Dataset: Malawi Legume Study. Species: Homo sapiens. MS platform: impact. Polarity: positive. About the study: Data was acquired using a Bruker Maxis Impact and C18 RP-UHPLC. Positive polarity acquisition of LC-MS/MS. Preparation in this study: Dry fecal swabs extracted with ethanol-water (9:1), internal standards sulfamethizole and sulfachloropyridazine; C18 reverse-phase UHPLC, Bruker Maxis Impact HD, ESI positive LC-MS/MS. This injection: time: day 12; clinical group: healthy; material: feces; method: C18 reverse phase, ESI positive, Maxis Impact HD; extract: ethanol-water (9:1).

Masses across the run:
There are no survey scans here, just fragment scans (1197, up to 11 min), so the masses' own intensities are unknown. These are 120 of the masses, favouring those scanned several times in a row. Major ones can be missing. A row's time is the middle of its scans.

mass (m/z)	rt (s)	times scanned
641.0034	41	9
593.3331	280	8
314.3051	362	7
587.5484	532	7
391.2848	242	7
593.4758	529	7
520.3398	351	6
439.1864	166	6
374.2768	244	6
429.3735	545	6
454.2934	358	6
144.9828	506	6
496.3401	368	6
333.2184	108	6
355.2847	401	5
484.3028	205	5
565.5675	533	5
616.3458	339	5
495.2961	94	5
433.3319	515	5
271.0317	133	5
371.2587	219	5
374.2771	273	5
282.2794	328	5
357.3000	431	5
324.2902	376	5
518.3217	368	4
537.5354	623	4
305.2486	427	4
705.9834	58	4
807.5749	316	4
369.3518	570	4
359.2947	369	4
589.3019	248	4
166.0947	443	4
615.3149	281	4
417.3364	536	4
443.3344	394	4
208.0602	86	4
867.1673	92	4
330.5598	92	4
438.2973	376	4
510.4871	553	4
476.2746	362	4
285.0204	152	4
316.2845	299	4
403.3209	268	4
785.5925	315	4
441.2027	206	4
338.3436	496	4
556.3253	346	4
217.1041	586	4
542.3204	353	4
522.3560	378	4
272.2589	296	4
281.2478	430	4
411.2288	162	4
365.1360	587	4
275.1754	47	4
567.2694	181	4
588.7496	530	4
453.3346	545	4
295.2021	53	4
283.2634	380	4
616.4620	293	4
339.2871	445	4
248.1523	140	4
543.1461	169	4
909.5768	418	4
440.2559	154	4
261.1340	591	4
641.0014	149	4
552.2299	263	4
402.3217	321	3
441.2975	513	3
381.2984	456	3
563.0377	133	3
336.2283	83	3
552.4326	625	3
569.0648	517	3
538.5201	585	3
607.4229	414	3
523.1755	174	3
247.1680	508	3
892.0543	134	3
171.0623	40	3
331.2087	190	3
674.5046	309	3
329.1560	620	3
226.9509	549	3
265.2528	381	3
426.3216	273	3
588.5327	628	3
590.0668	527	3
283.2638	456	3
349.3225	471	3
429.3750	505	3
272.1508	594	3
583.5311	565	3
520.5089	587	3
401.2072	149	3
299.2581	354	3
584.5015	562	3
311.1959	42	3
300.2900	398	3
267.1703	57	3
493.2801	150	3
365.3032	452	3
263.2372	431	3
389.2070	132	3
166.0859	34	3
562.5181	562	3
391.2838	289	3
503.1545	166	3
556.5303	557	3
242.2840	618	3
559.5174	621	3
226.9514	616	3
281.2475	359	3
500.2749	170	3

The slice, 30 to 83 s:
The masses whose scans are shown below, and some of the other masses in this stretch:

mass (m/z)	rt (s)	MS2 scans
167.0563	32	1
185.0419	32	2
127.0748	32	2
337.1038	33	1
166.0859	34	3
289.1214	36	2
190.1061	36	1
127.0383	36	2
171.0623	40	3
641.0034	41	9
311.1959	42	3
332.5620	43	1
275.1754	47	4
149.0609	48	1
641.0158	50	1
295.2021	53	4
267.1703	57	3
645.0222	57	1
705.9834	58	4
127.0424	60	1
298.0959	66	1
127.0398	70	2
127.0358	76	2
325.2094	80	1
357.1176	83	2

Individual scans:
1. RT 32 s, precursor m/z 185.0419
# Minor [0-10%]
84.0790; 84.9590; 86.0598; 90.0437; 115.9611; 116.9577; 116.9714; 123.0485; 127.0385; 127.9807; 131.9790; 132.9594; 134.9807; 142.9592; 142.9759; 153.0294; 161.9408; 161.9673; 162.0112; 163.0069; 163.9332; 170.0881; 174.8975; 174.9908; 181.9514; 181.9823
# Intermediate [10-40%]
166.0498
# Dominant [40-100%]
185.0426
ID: Low-mass fragments fit 153.0294 C6H5N2O3+. No confident formula. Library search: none.

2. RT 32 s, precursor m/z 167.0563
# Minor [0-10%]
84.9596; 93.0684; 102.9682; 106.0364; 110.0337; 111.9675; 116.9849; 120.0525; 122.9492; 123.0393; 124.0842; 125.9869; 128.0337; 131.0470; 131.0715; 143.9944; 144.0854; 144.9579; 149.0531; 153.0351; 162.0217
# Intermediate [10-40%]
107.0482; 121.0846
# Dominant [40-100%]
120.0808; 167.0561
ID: Best ion formula, uncertain: C6H7N4O2+. This spectrum alone may not be enough to confirm it. Some main peaks are unassigned, so the spectrum may be mixed.

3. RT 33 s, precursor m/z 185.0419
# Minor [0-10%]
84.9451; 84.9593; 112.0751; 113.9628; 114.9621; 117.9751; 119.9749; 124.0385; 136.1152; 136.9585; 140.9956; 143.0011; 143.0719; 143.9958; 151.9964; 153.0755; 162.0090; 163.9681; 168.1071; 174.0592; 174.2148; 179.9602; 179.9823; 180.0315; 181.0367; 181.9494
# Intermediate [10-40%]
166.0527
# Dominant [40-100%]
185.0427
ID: No confident formula. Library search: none.

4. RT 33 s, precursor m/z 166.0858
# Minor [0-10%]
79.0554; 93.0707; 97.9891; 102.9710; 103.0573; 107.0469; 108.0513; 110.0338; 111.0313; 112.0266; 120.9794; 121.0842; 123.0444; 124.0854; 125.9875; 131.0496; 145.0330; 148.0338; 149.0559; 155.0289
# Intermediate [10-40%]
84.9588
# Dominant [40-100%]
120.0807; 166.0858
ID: [M+H]+ of C9H11NO2, probably Phenylalanine, NC(Cc1ccccc1)C(=O)O. Likely class: Carboxylic acids and derivatives. A better scan would help confirm this.
Possible structures for C9H11NO2 [M+H]+ (probability):
  Phenylalanine, NC(Cc1ccccc1)C(=O)O: 84%
  other: 16%
Fragment ions:
  120.0807 C8H10N+ phenylalanine immonium
  123.0444 C7H7O2+ (loss of C2H5N)
  166.0858 precursor

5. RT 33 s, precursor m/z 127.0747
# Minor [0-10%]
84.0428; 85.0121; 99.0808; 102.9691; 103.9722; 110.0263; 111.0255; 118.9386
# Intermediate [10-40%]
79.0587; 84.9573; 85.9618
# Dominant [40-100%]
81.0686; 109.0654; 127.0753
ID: Losses from the precursor: CH2O2 to 81.0686. Low-mass fragments fit 99.0808 C6H11O+. No confident formula. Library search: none.

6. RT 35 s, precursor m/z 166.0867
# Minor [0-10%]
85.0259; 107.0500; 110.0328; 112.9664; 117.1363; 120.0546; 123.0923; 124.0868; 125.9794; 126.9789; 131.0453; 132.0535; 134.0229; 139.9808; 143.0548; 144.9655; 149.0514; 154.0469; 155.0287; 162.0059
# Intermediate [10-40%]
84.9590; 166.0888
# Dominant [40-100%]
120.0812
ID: C9H12NO2+; most likely C9H11NO2 as [M+H]+. No structure assigned.
Possible structures (probability):
  Phenylalanine, NC(Cc1ccccc1)C(=O)O as [M+H]+: 9%
  Cinnamic acid, O=C(O)C=Cc1ccccc1 as [M+NH4]+: 3%
  other: 88%
Fragment ions:
  120.0812 C8H10N+ (loss of CH2O2)

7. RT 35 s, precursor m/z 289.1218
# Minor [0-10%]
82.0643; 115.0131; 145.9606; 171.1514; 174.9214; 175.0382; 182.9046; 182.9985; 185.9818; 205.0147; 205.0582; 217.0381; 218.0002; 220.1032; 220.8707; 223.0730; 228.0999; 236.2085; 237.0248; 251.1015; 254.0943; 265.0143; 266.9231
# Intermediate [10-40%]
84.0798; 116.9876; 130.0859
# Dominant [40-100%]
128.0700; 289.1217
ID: Best ion formula, uncertain: C12H21N2O4S+.

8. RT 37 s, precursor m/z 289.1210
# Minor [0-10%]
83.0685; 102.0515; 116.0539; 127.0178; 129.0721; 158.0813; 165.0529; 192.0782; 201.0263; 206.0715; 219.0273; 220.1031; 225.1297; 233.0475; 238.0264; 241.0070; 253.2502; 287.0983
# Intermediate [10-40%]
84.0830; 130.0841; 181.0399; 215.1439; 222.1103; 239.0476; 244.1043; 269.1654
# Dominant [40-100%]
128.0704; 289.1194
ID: Low-mass fragments fit 158.0813 C7H12NO3+, 128.0704 C6H10NO2+. No confident formula. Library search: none.

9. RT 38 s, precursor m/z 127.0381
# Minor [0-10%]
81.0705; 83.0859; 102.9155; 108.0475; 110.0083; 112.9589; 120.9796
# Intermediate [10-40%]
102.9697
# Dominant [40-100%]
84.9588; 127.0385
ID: Reads as inorganic or metal-containing ion.

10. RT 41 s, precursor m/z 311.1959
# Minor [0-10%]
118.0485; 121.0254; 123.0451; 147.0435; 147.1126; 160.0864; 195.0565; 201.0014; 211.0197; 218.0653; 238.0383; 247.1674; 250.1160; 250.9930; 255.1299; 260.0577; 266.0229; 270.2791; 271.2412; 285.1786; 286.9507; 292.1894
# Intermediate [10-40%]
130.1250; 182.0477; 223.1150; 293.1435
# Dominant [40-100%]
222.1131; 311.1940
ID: Low-mass fragments fit 160.0864 C9H10N3+, 147.1126 C6H15N2O2+. No confident formula. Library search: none.

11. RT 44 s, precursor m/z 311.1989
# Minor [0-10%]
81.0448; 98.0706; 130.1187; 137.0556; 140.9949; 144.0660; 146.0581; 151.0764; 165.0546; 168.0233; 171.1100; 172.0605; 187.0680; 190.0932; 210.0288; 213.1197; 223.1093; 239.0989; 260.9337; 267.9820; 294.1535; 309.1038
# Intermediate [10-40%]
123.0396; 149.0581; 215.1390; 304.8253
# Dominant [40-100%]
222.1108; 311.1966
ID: Low-mass fragments fit 98.0706 C4H8N3+, 81.0448 C4H5N2+. No confident formula. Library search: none.

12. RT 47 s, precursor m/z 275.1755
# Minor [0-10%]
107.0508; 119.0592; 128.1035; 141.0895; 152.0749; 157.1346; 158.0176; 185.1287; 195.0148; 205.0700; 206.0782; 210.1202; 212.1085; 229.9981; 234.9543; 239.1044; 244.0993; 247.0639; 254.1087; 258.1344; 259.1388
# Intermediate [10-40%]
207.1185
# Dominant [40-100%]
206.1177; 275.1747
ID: Best ion formula, uncertain: C16H23N2O2+. This ion alone may not settle the call.
Fragment ions:
  206.1177 C12H16NO2+ (loss of C4H7N)
  275.1747 precursor

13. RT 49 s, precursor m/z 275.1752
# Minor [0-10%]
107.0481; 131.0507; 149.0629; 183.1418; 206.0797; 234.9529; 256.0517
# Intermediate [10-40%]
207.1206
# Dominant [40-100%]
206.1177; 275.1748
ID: Best ion formula, uncertain: C16H23N2O2+. This ion alone may not settle the call.
Fragment ions:
  107.0481 C7H7O+
  206.1177 C12H16NO2+ (loss of C4H7N)
  275.1748 precursor

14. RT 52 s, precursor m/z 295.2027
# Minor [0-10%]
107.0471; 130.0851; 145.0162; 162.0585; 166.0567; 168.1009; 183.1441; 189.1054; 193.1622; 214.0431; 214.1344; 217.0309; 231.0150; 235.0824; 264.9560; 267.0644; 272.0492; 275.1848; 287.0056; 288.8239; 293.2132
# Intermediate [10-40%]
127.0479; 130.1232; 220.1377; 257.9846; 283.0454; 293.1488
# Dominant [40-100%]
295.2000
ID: The ion is C16H27N2O3+. A better scan would help confirm this.

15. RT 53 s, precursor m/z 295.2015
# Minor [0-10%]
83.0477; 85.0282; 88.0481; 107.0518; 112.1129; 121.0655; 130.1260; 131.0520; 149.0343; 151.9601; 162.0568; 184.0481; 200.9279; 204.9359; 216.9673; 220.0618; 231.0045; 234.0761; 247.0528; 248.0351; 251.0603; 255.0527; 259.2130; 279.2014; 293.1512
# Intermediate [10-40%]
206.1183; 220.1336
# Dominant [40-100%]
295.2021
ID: C16H27N2O3+; most likely C16H26N2O3 as [M+H]+. No structure assigned.

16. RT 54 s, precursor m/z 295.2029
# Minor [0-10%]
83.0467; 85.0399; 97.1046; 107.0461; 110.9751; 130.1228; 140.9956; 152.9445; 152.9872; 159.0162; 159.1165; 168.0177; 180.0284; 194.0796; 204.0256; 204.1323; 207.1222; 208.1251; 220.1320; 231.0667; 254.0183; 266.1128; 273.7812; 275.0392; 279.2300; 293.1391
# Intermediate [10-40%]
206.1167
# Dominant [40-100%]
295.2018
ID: Best ion formula, uncertain: C16H27N2O3+. A better scan would help confirm this.
Possible structures for C16H26N2O3 [M+H]+ (probability):
  O=C(CCc1ccc(O)cc1)NCCCNCCCCO (in silico): 12%
  other: 88%
Fragment ions:
  85.0399 C3H5N2O+
  130.1228 C7H16NO+
  159.1165 C12H15+
  206.1167 C12H16NO2+ (loss of C4H11NO)
  220.1320 C13H18NO2+ (loss of C3H9NO)
  295.2018 precursor

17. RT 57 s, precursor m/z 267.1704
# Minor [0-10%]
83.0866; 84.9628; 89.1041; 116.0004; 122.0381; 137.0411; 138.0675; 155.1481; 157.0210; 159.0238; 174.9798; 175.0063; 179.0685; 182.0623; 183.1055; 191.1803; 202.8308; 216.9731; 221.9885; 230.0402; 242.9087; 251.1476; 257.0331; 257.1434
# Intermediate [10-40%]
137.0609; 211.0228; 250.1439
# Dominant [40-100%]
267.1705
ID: Best ion formula, uncertain: C14H23N2O3+.

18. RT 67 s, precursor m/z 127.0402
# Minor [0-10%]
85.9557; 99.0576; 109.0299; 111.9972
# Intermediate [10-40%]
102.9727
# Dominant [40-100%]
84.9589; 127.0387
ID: Reads as inorganic or metal-containing ion.

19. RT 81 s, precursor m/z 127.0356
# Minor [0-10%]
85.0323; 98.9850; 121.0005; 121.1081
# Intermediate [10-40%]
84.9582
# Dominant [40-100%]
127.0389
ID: Reads as inorganic or metal-containing ion. A better scan would help confirm this.

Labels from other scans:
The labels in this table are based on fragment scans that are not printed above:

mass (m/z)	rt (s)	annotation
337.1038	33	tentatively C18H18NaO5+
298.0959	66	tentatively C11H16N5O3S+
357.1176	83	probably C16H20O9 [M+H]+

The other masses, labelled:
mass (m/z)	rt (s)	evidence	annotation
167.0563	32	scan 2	tentatively C6H7N4O2+ (the spectrum may be mixed)
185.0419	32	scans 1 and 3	no label
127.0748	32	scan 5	no label
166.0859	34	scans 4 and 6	likely Phenylalanine, C9H11NO2 [M+H]+
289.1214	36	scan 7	tentatively C12H21N2O4S+
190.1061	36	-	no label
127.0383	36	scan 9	probably an inorganic or metal-containing ion
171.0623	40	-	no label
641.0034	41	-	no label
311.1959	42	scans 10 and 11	no label
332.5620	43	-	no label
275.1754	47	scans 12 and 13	tentatively C16H23N2O2+
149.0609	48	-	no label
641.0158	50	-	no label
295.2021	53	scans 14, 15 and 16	probably C16H26N2O3 [M+H]+
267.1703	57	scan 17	tentatively C14H23N2O3+
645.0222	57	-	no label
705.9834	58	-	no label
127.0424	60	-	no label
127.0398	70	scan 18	probably an inorganic or metal-containing ion
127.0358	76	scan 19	probably an inorganic or metal-containing ion
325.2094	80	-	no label